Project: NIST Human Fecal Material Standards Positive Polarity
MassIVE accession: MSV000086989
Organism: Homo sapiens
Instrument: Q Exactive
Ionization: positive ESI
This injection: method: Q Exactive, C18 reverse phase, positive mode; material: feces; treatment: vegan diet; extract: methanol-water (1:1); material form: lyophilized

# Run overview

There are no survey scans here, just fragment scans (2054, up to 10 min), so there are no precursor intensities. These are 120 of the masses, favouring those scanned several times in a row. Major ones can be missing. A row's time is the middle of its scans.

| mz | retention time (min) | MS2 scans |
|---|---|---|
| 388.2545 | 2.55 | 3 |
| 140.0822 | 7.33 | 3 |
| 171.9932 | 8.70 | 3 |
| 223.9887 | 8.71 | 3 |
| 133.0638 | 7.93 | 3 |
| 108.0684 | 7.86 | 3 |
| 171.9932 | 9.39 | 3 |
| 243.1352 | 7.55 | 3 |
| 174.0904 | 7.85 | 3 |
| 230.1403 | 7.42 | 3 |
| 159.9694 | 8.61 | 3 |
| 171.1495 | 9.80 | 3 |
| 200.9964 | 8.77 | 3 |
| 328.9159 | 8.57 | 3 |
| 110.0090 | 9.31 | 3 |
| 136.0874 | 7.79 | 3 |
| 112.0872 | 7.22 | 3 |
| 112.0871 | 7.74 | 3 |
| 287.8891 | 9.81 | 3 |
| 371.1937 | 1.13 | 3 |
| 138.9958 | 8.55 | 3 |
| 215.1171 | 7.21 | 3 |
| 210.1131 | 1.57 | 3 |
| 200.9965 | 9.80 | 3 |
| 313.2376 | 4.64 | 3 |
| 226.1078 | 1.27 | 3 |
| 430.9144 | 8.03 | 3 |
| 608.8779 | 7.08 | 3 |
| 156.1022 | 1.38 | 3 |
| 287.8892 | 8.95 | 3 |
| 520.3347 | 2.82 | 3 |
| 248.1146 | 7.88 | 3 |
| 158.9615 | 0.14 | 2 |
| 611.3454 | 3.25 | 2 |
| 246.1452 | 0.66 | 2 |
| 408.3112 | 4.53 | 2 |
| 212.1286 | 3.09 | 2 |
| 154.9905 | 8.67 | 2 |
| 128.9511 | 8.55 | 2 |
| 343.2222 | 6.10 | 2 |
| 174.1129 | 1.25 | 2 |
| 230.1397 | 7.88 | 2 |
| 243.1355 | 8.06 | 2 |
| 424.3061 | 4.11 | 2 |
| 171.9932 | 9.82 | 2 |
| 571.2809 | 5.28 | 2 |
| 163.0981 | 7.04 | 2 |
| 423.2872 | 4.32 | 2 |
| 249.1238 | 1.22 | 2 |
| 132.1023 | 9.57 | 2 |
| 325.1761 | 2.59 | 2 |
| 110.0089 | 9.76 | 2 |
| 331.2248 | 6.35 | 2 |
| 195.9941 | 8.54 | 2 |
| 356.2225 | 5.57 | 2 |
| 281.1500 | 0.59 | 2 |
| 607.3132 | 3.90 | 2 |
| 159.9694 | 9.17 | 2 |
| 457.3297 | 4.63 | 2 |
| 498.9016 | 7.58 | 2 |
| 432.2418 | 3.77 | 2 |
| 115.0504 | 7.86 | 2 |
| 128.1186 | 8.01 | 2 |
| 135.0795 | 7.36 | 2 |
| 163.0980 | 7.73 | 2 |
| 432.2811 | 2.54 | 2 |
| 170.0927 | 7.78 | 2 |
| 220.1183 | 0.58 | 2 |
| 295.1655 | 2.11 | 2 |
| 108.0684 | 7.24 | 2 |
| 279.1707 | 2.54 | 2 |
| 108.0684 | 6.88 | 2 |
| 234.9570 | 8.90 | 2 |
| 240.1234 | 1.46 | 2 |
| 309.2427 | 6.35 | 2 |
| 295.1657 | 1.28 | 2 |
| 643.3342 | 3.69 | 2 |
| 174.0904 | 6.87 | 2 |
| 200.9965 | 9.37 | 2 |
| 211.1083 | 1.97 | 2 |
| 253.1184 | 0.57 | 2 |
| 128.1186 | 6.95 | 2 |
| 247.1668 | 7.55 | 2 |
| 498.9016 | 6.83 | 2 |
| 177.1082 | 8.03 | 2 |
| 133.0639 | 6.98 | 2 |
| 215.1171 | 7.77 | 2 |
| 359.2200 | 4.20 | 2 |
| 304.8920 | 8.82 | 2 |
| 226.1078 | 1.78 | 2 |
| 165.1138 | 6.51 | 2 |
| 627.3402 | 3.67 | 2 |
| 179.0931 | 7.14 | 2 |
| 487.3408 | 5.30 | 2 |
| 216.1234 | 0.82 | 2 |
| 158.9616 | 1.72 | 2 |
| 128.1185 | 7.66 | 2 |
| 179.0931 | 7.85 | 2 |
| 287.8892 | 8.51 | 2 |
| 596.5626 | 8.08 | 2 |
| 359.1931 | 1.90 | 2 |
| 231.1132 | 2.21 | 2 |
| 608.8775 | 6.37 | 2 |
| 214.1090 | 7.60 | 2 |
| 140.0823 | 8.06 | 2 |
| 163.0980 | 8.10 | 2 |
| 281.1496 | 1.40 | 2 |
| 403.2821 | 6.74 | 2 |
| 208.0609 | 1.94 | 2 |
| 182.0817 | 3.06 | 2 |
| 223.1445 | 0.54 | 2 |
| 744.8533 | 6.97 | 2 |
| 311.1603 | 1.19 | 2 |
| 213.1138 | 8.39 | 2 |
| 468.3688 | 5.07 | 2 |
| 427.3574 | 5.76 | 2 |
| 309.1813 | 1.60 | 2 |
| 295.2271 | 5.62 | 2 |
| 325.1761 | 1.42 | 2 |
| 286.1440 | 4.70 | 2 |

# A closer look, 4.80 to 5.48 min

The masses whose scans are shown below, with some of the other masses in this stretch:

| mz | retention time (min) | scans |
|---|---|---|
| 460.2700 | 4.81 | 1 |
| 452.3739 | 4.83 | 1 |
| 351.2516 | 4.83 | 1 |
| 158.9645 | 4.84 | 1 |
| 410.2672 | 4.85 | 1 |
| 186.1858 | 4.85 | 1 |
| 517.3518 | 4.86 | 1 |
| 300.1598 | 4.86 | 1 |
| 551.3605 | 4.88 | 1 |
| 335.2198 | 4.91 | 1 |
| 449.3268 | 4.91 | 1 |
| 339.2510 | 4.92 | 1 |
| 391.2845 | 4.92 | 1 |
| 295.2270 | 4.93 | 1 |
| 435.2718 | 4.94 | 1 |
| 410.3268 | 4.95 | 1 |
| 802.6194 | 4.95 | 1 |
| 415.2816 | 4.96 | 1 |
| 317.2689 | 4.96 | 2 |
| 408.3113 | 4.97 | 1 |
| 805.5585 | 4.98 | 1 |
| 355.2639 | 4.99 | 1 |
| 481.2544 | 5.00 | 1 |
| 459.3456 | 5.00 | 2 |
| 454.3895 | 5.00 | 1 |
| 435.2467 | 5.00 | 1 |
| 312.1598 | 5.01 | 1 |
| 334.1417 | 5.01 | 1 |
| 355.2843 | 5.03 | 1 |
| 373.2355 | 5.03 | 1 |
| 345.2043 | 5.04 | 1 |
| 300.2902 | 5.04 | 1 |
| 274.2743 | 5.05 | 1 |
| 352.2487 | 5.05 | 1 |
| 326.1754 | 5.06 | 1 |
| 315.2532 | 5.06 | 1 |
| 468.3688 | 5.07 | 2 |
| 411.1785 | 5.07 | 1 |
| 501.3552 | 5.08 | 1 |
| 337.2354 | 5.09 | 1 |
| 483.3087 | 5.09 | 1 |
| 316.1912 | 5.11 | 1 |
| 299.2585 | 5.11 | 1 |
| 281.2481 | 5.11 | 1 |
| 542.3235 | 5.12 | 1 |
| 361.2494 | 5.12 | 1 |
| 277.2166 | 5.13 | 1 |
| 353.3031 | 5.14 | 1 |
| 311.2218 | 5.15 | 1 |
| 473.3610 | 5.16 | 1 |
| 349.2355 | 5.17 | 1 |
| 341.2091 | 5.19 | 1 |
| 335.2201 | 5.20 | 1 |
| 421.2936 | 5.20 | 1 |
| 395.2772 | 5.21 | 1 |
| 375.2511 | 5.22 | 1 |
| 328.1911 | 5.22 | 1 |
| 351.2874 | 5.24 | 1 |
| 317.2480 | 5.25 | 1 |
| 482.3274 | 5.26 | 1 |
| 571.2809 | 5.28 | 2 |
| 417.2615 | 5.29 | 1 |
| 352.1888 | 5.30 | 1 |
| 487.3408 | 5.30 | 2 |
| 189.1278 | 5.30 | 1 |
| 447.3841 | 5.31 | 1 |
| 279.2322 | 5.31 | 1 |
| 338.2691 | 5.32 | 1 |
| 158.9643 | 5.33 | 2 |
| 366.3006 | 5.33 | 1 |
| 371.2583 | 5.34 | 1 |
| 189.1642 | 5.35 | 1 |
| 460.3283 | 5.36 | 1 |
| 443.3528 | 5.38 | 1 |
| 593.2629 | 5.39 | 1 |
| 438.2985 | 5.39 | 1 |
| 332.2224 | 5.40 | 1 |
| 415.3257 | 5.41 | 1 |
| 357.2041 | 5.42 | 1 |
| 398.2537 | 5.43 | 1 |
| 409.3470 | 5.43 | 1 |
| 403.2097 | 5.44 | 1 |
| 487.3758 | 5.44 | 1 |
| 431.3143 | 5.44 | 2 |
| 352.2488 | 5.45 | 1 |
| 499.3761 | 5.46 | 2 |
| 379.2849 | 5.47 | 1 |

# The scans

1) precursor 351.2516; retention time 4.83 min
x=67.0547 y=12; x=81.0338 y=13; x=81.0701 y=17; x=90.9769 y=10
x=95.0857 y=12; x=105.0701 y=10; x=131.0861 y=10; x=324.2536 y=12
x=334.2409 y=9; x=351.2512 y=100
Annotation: Best ion formula, uncertain: C19H36NaO4+. This scan alone may not settle the call. Estimated probability 0.75.
Annotated peaks:
m/z 351.2512 C19H36NaO4+ (precursor)
m/z 131.0861 C10H11+
m/z 105.0701 C8H9+
m/z 95.0857 C7H11+
m/z 81.0701 C6H9+
m/z 81.0338 C5H5O+
m/z 67.0547 C5H7+

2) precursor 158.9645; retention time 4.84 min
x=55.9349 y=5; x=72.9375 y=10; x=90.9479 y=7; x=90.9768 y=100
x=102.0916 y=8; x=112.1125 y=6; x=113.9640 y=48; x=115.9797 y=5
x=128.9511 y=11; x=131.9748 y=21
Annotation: Reads as salt cluster ion. Estimated probability 0.80.

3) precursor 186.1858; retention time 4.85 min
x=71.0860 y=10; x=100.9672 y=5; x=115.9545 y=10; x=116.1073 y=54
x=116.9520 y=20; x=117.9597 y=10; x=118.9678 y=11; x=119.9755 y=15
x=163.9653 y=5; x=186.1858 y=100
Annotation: C11H24NO+; most likely C11H23NO as [M+H]+. No structure assigned.

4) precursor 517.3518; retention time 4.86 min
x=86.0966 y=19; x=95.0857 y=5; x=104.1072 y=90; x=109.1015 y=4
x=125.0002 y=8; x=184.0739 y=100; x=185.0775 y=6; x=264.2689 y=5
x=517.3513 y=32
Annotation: Fragments with one fitting formula: 104.1072 C5H14NO+, 95.0857 C7H11+, 86.0966 C5H12N+.

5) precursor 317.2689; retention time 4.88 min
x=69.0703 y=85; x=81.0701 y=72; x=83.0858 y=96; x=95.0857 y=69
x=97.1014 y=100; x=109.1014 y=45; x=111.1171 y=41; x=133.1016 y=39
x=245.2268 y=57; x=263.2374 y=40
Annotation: Likely 9,10-Dihydroxystearic acid, CCCCCCCCC(O)C(O)CCCCCCCC(=O)O or a close isomer (C18H36O4, [M+H]+). Estimated probability 0.83. Likely class: Fatty Acyls.
Annotated peaks:
m/z 263.2374 C18H31O+ loss of 3 H2O
m/z 245.2268 C18H29+
m/z 133.1016 C10H13+
m/z 111.1171 C8H15+
m/z 109.1014 C8H13+
m/z 97.1014 C7H13+
m/z 95.0857 C7H11+
m/z 83.0858 C6H11+
m/z 81.0701 C6H9+
m/z 69.0703 C5H9+

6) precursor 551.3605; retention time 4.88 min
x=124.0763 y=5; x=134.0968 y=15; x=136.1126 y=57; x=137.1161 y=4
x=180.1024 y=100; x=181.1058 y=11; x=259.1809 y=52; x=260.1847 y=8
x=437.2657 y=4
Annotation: Fragments with one fitting formula: 136.1126 C9H14N+, 134.0968 C9H12N+, 124.0763 C7H10NO+.

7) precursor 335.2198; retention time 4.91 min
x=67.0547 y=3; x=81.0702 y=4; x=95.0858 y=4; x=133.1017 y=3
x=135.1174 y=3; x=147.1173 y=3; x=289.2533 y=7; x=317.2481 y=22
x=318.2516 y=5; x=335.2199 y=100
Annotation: C18H32NaO4+; most likely C18H32O4 as [M+Na]+. No structure assigned.

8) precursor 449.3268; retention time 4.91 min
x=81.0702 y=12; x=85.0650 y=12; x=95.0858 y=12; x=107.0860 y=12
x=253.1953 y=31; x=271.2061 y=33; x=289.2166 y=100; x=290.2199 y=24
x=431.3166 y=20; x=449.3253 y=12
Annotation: The ion is C27H45O5+. Estimated probability 1.00.
Annotated peaks:
m/z 449.3253 C27H45O5+ (precursor)
m/z 431.3166 C27H43O4+ loss of H2O
m/z 289.2166 C19H29O2+ loss of C8H16O3
m/z 271.2061 C19H27O+ loss of C8H18O4
m/z 107.0860 C8H11+
m/z 95.0858 C7H11+
m/z 85.0650 C5H9O+
m/z 81.0702 C6H9+

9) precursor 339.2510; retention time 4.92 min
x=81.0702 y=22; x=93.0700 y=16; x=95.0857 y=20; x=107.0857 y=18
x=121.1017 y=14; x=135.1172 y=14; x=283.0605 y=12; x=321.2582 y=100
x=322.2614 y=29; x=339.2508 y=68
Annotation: Comes out with scan 5, and the two masses fit one molecule, C18H36O4, as [M+H]+ there and [M+Na]+ here. The ion is then C18H36NaO4+.
Annotated peaks:
m/z 339.2508 C18H36NaO4+ (precursor)
m/z 135.1172 C10H15+
m/z 121.1017 C9H13+
m/z 107.0857 C8H11+
m/z 95.0857 C7H11+
m/z 93.0700 C7H9+
m/z 81.0702 C6H9+

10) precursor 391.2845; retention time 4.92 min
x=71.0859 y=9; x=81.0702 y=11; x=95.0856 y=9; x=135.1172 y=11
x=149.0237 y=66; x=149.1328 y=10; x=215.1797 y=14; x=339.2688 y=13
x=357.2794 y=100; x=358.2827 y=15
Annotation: The ion is C24H39O4+. Possibly formed in the source.

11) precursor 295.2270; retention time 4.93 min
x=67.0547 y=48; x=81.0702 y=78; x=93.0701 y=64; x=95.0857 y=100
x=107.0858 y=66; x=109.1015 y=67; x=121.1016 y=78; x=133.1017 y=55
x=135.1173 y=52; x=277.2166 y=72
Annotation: The ion is C18H31O3+. Estimated probability 1.00.
Annotated peaks:
m/z 277.2166 C18H29O2+ loss of H2O
m/z 135.1173 C10H15+ loss of C8H16O3
m/z 133.1017 C10H13+ loss of C8H18O3
m/z 121.1016 C9H13+ loss of C9H18O3
m/z 109.1015 C8H13+ loss of C10H18O3
m/z 107.0858 C8H11+ loss of C10H20O3
m/z 95.0857 C7H11+
m/z 93.0701 C7H9+
m/z 81.0702 C6H9+
m/z 67.0547 C5H7+

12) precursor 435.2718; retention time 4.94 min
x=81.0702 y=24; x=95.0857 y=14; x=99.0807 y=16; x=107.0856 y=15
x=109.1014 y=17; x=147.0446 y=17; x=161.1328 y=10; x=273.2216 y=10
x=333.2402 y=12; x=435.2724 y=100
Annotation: C23H40NaO6+; most likely C23H40O6 as [M+Na]+. No structure assigned. This scan alone may not settle the call. Estimated probability 0.89.
Annotated peaks:
m/z 435.2724 C23H40NaO6+ (precursor)
m/z 333.2402 C19H34NaO3+ loss of C4H6O3
m/z 273.2216 C19H29O+
m/z 161.1328 C12H17+
m/z 147.0446 C9H7O2+
m/z 109.1014 C8H13+
m/z 107.0856 C8H11+
m/z 99.0807 C6H11O+
m/z 95.0857 C7H11+
m/z 81.0702 C6H9+

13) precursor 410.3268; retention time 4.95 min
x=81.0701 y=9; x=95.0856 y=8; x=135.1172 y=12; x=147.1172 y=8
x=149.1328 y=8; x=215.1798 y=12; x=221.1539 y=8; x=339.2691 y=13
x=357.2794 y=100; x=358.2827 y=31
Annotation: C24H40O4, seen as [M+NH4]+. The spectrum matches Deoxycholic acid, CC(CCC(=O)O)C1CCC2C3CCC4CC(O)CCC4(C)C3CC(O)C12C (MSI level 2). The isomer ChenoDeoxyCholic acid (CC(CCC(=O)O)C1CCC2C3C(O)CC4CC(O)CCC4(C)C3CCC12C) fits about as well. Class: Steroids and steroid derivatives.
Annotated peaks:
m/z 357.2794 C24H37O2+ loss of 2 H2O + NH3
m/z 339.2691 C24H35O+
m/z 221.1539 C14H21O2+ loss of C10H23NO2
m/z 215.1798 C16H23+
m/z 149.1328 C11H17+
m/z 147.1172 C11H15+
m/z 135.1172 C10H15+
m/z 95.0856 C7H11+
m/z 81.0701 C6H9+

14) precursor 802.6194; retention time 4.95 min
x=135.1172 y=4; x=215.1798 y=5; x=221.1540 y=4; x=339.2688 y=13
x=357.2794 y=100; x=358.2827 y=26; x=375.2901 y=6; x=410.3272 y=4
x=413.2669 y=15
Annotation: Appears at about the same time as scan 13, and together they fit one molecule, C24H40O4, as [M+NH4]+ there and [2M+NH4]+ here. The ion is then C48H84NO8+.
Annotated peaks:
m/z 410.3272 C24H44NO4+
m/z 375.2901 C24H39O3+
m/z 357.2794 C24H37O2+
m/z 339.2688 C24H35O+
m/z 221.1540 C14H21O2+
m/z 215.1798 C16H23+
m/z 135.1172 C10H15+

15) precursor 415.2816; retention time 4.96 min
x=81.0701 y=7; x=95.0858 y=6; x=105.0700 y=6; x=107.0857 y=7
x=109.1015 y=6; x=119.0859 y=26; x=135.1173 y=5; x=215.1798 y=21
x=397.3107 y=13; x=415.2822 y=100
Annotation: Appears at about the same time as scan 13, and the two masses fit one molecule, C24H40O4, as [M+NH4]+ there and [M+Na]+ here. The ion is then C24H40NaO4+.
Annotated peaks:
m/z 415.2822 C24H40NaO4+ (precursor)
m/z 215.1798 C16H23+
m/z 135.1173 C10H15+
m/z 119.0859 C9H11+
m/z 109.1015 C8H13+
m/z 107.0857 C8H11+
m/z 105.0700 C8H9+
m/z 95.0858 C7H11+
m/z 81.0701 C6H9+
Possible structures for C24H40O4 [M+Na]+ (probability):
Deoxycholic acid, CC(CCC(=O)O)C1CCC2C3CCC4CC(O)CCC4(C)C3CC(O)C12C: 10%
ChenoDeoxyCholic acid, CC(CCC(=O)O)C1CCC2C3C(O)CC4CC(O)CCC4(C)C3CCC12C: 10%
Hyodeoxycholic acid, CC(CCC(=O)O)C1CCC2C3CC(O)C4CC(O)CCC4(C)C3CCC12C: 5%
CC(CCC(=O)O)C1CCC2C3CCC4CC(O)CCC4(C)C3C(O)CC12C: 4%
Isodeoxycholic acid, CC(CCC(=O)O)C1CCC2C3C(O)CC4CCCCC4(C)C3CC(O)C12C: 3%
none of these: 68%

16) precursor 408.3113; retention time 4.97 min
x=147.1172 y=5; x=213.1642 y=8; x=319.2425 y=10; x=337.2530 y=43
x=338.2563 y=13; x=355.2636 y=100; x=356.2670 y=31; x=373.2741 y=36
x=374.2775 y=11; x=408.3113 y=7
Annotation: The ion is C24H42NO4+. Estimated probability 1.00. Likely class: Steroids and steroid derivatives.
Annotated peaks:
m/z 408.3113 C24H42NO4+ (precursor)
m/z 373.2741 C24H37O3+ loss of H2O + NH3
m/z 355.2636 C24H35O2+ loss of 2 H2O + NH3
m/z 337.2530 C24H33O+
m/z 319.2425 C24H31+
m/z 213.1642 C16H21+
m/z 147.1172 C11H15+

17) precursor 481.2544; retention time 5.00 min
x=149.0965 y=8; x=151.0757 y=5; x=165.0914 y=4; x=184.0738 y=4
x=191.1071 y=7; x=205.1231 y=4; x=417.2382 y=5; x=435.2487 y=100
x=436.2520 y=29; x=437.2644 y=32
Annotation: Mass differences fit CO2 to 437.2644, CH2O2 to 435.2487. Candidate ion formulas, none certain: C24H37N2O8+ 0.76. The first would be C24H36N2O8 as [M+H]+. If C24H37N2O8+: peaks explained: 437.2644 C23H37N2O6+, 435.2487 C23H35N2O6+, 417.2382 C23H33N2O5+, 205.1231 C13H17O2+, 191.1071 C12H15O2+, 165.0914 C10H13O2+, 151.0757 C9H11O2+, 149.0965 C10H13O+.

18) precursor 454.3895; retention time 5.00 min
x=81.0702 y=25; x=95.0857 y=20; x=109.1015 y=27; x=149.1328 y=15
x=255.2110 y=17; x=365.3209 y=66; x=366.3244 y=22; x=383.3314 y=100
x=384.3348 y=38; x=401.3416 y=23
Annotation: C27H52NO4+; most likely C27H48O4 as [M+NH4]+. No structure assigned. Estimated probability 0.99.
Annotated peaks:
m/z 401.3416 C27H45O2+ loss of 2 H2O + NH3
m/z 383.3314 C27H43O+
m/z 365.3209 C27H41+
m/z 149.1328 C11H17+
m/z 109.1015 C8H13+
m/z 95.0857 C7H11+
m/z 81.0702 C6H9+
Possible structures for C27H48O4 [M+NH4]+ (probability):
Cholestane-3,7,12,25-tetrol, CC(CCCC(C)(C)O)C1CCC2C3C(O)CC4CC(O)CCC4(C)C3CC(O)C12C: 11%
5beta-cholestane-3alpha,7alpha,12alpha,26-tetrol, CC(CO)CCCC(C)C1CCC2C3C(O)CC4CC(O)CCC4(C)C3CC(O)C12C: 8%
5beta-cholestane-3alpha,7alpha,12alpha,24-tetrol, CC(C)C(O)CCC(C)C1CCC2C3C(O)CC4CC(O)CCC4(C)C3CC(O)C12C: 5%
5beta-Cholestane-3alpha,7alpha,12alpha,23-tetrol, CC(C)CC(O)CC(C)C1CCC2C3C(O)CC4CC(O)CCC4(C)C3CC(O)C12C: 3%
none of these: 73%

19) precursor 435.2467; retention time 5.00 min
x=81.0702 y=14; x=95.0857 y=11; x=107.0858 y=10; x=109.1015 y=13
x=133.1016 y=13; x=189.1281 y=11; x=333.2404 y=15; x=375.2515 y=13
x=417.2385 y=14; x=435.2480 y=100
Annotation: Candidate ion formulas, none certain: C21H36N2NaO6+ 0.66. The first would be C21H36N2O6 as [M+Na]+. If C21H36N2NaO6+: fragment formulas: 417.2385 C21H34N2NaO5+, 189.1281 C13H17O+, 133.1016 C10H13+, 109.1015 C8H13+, 107.0858 C8H11+, 95.0857 C7H11+, 81.0702 C6H9+.

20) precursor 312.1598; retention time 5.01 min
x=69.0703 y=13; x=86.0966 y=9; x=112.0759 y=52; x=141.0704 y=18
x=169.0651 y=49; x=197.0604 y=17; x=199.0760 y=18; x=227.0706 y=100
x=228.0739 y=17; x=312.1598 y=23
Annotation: Likely Piperettine, O=C(C=CC=CC=Cc1ccc2c(c1)OCO2)N1CCCCC1 (C19H21NO3, [M+H]+). Estimated probability 0.72.
Annotated peaks:
m/z 312.1598 C19H22NO3+ (precursor)
m/z 227.0706 C14H11O3+ (*C(=O)C=CC=CC=Cc1ccc2c(c1)OCO2)
m/z 199.0760 C13H11O2+ (*C=CC=CC=Cc1ccc2c(c1)OCO2)
m/z 197.0604 C13H9O2+ loss of C6H13NO
m/z 169.0651 C12H9O+ loss of C7H13NO2
m/z 141.0704 C11H9+ loss of C8H13NO3
m/z 112.0759 C6H10NO+ (*C(=O)N1CCCCC1)
m/z 86.0966 C5H12N+ (*N1CCCCC1)
m/z 69.0703 C5H9+
Possible structures for C19H21NO3 [M+H]+ (probability):
Piperettine, O=C(C=CC=CC=Cc1ccc2c(c1)OCO2)N1CCCCC1: 72%
none of these: 28%

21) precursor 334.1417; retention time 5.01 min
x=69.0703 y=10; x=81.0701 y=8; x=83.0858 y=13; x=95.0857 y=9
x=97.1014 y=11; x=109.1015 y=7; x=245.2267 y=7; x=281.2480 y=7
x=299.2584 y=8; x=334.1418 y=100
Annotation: Comes out with scan 20, and together they fit one molecule, C19H21NO3, as [M+H]+ there and [M+Na]+ here. Going by this scan only: Fragments with one fitting formula: 109.1015 C8H13+, 97.1014 C7H13+, 95.0857 C7H11+, 83.0858 C6H11+, 81.0701 C6H9+, 69.0703 C5H9+.

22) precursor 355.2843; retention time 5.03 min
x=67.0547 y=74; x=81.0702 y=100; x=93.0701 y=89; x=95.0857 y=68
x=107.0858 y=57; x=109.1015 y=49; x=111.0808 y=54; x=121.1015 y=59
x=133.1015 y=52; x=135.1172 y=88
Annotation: C21H39O4+; most likely C21H38O4 as [M+H]+. No structure assigned. Estimated probability 0.82.
Annotated peaks:
m/z 135.1172 C10H15+
m/z 133.1015 C10H13+
m/z 121.1015 C9H13+
m/z 111.0808 C7H11O+
m/z 109.1015 C8H13+
m/z 107.0858 C8H11+
m/z 95.0857 C7H11+
m/z 93.0701 C7H9+
m/z 81.0702 C6H9+
m/z 67.0547 C5H7+

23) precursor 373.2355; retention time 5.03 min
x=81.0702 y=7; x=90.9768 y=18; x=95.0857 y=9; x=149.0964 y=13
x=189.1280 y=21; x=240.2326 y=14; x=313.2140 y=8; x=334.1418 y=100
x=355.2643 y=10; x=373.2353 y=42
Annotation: The ion is C21H34NaO4+. This scan alone may not settle the call. Some main peaks are unassigned, so the spectrum may be mixed.

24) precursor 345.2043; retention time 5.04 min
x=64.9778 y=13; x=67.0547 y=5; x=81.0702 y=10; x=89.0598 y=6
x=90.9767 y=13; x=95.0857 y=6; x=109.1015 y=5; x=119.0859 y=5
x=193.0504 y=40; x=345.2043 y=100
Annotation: Best ion formula, uncertain: C19H30NaO4+.

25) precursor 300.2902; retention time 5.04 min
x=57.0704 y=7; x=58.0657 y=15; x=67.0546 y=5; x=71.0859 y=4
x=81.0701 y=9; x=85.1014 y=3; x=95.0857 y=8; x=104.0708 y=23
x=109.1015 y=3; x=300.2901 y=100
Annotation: The ion is C18H38NO2+. Estimated probability 1.00.
Annotated peaks:
m/z 300.2901 C18H38NO2+ (precursor)
m/z 109.1015 C8H13+
m/z 104.0708 C4H10NO2+ loss of C14H28
m/z 95.0857 C7H11+
m/z 85.1014 C6H13+
m/z 81.0701 C6H9+
m/z 71.0859 C5H11+
m/z 67.0546 C5H7+
m/z 58.0657 C3H8N+
m/z 57.0704 C4H9+

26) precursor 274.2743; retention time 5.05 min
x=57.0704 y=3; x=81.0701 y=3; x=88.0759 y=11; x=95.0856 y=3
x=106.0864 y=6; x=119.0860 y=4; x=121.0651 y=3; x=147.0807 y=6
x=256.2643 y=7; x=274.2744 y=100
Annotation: The ion is C16H36NO2+. Estimated probability 1.00. Likely class: Fatty Acyls.
Annotated peaks:
m/z 274.2744 C16H36NO2+ (precursor)
m/z 256.2643 C16H34NO+ loss of H2O
m/z 95.0856 C7H11+
m/z 81.0701 C6H9+
m/z 57.0704 C4H9+

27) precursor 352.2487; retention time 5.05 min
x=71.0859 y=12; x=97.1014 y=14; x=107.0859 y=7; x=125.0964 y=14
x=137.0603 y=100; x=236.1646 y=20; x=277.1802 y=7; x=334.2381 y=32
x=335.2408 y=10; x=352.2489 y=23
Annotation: The ion is C20H34NO4+. Estimated probability 1.00.
Annotated peaks:
m/z 352.2489 C20H34NO4+ (precursor)
m/z 334.2381 C20H32NO3+ loss of H2O
m/z 277.1802 C17H25O3+ loss of C3H9NO
m/z 236.1646 C14H22NO2+ loss of C6H12O2
m/z 137.0603 C8H9O2+
m/z 125.0964 C8H13O+
m/z 107.0859 C8H11+
m/z 97.1014 C7H13+
m/z 71.0859 C5H11+

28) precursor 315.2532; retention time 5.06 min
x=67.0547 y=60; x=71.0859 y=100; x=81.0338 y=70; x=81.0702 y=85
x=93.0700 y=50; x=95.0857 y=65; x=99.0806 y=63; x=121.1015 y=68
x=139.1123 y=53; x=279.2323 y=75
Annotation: Mass differences fit 2 H2O to 279.2323. Fragments with one fitting formula: 139.1123 C9H15O+, 99.0806 C6H11O+, 95.0857 C7H11+, 93.0700 C7H9+, 81.0702 C6H9+, 81.0338 C5H5O+, 71.0859 C5H11+, 67.0547 C5H7+.

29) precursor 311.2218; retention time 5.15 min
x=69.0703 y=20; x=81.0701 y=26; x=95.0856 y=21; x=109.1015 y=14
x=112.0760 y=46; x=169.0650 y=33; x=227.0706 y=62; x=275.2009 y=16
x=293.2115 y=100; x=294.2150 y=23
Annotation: Best ion formula, uncertain: C18H31O4+. Estimated probability 0.77.
Annotated peaks:
m/z 293.2115 C18H29O3+ loss of H2O
m/z 275.2009 C18H27O2+ loss of 2 H2O
m/z 109.1015 C8H13+
m/z 95.0856 C7H11+
m/z 81.0701 C6H9+
m/z 69.0703 C5H9+

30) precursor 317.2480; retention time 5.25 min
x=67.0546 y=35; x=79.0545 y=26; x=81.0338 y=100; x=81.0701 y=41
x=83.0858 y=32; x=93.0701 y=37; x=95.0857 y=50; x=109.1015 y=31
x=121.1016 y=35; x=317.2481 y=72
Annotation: Fragments with one fitting formula: 121.1016 C9H13+, 109.1015 C8H13+, 95.0857 C7H11+, 93.0701 C7H9+, 83.0858 C6H11+, 81.0701 C6H9+, 81.0338 C5H5O+, 79.0545 C6H7+, 67.0546 C5H7+.

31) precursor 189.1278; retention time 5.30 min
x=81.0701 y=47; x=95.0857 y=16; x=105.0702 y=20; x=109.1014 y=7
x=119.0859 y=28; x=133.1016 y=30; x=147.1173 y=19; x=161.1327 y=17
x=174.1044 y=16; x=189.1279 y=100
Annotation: The ion is C13H17O+. This scan alone may not settle the call. Estimated probability 0.97.
Annotated peaks:
m/z 189.1279 C13H17O+ (precursor)
m/z 174.1044 C12H14O+•
m/z 161.1327 C12H17+ loss of CO
m/z 147.1173 C11H15+ loss of C2H2O
m/z 133.1016 C10H13+ loss of C3H4O
m/z 119.0859 C9H11+ loss of C4H6O
m/z 109.1014 C8H13+ loss of C5H4O
m/z 105.0702 C8H9+ loss of C5H8O
m/z 95.0857 C7H11+ loss of C6H6O
m/z 81.0701 C6H9+ loss of C7H8O

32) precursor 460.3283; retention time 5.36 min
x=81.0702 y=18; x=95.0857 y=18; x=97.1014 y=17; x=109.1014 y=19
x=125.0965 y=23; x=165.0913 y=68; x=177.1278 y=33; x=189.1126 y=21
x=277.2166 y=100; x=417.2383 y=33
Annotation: Fragments with one fitting formula: 125.0965 C8H13O+, 109.1014 C8H13+, 97.1014 C7H13+, 95.0857 C7H11+, 81.0702 C6H9+.

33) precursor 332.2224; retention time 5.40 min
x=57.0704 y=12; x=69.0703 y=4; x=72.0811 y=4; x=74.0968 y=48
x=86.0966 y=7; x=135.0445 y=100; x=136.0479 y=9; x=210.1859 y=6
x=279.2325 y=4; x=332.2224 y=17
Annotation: The ion is C20H30NO3+. Estimated probability 1.00. Likely class: Benzodioxoles.
Annotated peaks:
m/z 332.2224 C20H30NO3+ (precursor)
m/z 210.1859 C13H24NO+ loss of C7H6O2
m/z 135.0445 C8H7O2+ loss of C12H23NO
m/z 86.0966 C5H12N+
m/z 74.0968 C4H12N+
m/z 72.0811 C4H10N+
m/z 69.0703 C5H9+
m/z 57.0704 C4H9+

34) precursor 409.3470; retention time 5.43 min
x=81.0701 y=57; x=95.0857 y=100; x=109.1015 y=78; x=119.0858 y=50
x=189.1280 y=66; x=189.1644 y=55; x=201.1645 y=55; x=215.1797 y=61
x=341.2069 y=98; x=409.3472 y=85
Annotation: The ion is C29H45O+. Another ion of the same compound would help confirm this. Estimated probability 0.93.
Annotated peaks:
m/z 409.3472 C29H45O+ (precursor)
m/z 215.1797 C16H23+ loss of C13H22O
m/z 201.1645 C15H21+
m/z 189.1644 C14H21+
m/z 189.1280 C13H17O+
m/z 119.0858 C9H11+
m/z 109.1015 C8H13+
m/z 95.0857 C7H11+
m/z 81.0701 C6H9+

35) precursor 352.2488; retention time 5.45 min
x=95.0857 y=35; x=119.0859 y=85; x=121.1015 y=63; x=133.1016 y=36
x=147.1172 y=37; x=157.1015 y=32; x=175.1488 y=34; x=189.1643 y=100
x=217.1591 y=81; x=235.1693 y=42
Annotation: The ion is C20H34NO4+. Estimated probability 1.00. Likely class: Prenol lipids.
Annotated peaks:
m/z 235.1693 C15H23O2+ loss of C5H11NO2
m/z 217.1591 C15H21O+ loss of C5H13NO3
m/z 189.1643 C14H21+ loss of C6H13NO4
m/z 175.1488 C13H19+ loss of C7H15NO4
m/z 157.1015 C12H13+
m/z 147.1172 C11H15+
m/z 133.1016 C10H13+
m/z 121.1015 C9H13+
m/z 119.0859 C9H11+
m/z 95.0857 C7H11+

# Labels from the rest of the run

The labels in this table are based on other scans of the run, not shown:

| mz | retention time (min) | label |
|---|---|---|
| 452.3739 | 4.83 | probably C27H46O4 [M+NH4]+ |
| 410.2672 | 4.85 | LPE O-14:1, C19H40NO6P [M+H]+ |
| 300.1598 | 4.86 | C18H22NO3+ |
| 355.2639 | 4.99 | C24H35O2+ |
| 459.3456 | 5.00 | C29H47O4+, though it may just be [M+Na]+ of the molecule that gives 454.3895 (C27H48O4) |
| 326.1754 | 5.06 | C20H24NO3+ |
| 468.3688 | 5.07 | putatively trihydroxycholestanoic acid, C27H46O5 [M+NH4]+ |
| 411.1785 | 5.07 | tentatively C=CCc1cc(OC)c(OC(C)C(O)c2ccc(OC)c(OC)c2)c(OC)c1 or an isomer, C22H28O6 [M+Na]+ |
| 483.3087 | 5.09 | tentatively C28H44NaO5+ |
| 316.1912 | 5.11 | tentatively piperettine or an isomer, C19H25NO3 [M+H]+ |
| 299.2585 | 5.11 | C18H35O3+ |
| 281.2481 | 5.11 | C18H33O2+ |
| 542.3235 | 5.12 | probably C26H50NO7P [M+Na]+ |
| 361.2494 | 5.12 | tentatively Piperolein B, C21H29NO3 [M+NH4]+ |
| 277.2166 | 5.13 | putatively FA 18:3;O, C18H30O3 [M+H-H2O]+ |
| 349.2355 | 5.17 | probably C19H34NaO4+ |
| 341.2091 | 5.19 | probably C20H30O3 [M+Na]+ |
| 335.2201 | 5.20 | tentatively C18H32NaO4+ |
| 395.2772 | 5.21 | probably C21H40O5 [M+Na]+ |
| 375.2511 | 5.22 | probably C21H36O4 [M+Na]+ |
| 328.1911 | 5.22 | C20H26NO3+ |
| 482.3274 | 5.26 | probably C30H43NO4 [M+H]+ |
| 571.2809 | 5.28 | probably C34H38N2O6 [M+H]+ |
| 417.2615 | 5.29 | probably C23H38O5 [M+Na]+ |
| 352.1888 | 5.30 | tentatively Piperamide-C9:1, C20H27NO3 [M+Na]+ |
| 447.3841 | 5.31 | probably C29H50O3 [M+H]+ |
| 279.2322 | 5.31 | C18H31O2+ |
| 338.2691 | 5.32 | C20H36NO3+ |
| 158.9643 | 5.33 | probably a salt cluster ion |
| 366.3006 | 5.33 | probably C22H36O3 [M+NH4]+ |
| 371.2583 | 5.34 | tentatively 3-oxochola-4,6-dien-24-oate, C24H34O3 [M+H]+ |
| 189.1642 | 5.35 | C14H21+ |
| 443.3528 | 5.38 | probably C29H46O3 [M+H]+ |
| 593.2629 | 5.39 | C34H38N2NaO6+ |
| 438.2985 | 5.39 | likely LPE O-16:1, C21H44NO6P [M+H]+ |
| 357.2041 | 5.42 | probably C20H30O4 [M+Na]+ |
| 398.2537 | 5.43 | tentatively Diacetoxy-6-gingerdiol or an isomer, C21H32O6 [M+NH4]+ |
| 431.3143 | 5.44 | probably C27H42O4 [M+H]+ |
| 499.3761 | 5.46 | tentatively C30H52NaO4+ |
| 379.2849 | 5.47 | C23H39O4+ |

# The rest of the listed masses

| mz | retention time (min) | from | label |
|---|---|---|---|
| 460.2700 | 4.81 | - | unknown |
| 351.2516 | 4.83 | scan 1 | tentatively C19H36NaO4+ |
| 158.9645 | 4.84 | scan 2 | probably a salt cluster ion |
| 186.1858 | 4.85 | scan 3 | probably C11H23NO [M+H]+ |
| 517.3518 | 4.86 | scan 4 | unknown |
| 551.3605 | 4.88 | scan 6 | unknown |
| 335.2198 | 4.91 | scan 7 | probably C18H32O4 [M+Na]+ |
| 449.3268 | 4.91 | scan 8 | C27H45O5+ |
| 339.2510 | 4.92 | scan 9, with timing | probably [M+Na]+ of the molecule that gives 317.2689 (likely 9,10-Dihydroxystearic acid or an isomer) |
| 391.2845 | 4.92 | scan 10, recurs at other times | probably C24H39O4+ (perhaps background, or a peak's tail) |
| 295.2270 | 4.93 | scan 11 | C18H31O3+ |
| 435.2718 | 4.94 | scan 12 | probably C23H40O6 [M+Na]+ |
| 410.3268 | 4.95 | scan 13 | putatively Deoxycholic acid or an isomer, C24H40O4 [M+NH4]+ |
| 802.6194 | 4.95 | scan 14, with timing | probably [2M+NH4]+ of the molecule that gives 410.3268 (putatively Deoxycholic acid or an isomer) |
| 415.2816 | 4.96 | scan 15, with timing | probably [M+Na]+ of the molecule that gives 410.3268 (putatively Deoxycholic acid or an isomer) |
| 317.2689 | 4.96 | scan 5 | likely 9,10-Dihydroxystearic acid or an isomer, C18H36O4 [M+H]+ |
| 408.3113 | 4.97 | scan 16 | C24H42NO4+ |
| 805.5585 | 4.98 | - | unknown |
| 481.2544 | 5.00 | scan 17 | unknown |
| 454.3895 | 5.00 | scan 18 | probably C27H48O4 [M+NH4]+ |
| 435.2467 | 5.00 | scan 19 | unknown |
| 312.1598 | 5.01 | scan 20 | likely Piperettine, C19H21NO3 [M+H]+ |
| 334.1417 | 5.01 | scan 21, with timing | probably [M+Na]+ of the molecule that gives 312.1598 (likely Piperettine) |
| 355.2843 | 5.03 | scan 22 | probably C21H38O4 [M+H]+ |
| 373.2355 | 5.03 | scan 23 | probably C21H34NaO4+ (the spectrum may be mixed) |
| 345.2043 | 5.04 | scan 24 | tentatively C19H30NaO4+ |
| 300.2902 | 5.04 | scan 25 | C18H38NO2+ |
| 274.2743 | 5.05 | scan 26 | C16H36NO2+ |
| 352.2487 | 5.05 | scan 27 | C20H34NO4+ |
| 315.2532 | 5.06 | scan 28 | unknown |
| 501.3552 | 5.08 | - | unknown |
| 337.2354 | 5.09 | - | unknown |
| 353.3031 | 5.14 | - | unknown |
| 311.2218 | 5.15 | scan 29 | tentatively C18H31O4+ |
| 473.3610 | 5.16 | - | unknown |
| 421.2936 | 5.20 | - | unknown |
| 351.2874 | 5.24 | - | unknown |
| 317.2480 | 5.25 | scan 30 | unknown |
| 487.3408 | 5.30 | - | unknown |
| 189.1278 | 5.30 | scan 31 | probably C13H17O+ |
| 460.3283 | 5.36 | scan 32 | unknown |
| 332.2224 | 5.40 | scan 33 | C20H30NO3+ |
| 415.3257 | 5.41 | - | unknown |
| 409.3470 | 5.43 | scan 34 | probably C29H45O+ |
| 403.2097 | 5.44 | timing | probably [M+Na]+ of the molecule that gives 398.2537 (tentatively Diacetoxy-6-gingerdiol or an isomer) |
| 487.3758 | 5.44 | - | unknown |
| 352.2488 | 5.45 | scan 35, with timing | probably [M+NH4]+ of the molecule that gives 357.2041 (C20H30O4) |

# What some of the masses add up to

- At 4.95 min, 3 masses probably come from one molecule, putatively Deoxycholic acid or an isomer (C24H40O4): 410.3268 [M+NH4]+, 415.2816 [M+Na]+ and 802.6194 [2M+NH4]+.
- At 4.96 min, 2 masses probably come from one molecule, likely 9,10-Dihydroxystearic acid or an isomer (C18H36O4): 317.2689 [M+H]+ and 339.2510 [M+Na]+.
- At 5.01 min, 2 masses probably come from one molecule, likely Piperettine (C19H21NO3): 312.1598 [M+H]+ and 334.1417 [M+Na]+.
- At 5.42 min, 2 masses probably come from one molecule, C20H30O4: 357.2041 [M+Na]+ and 352.2488 [M+NH4]+.
- At 5.43 min, 2 masses probably come from one molecule, tentatively Diacetoxy-6-gingerdiol or an isomer (C21H32O6): 398.2537 [M+NH4]+ and 403.2097 [M+Na]+.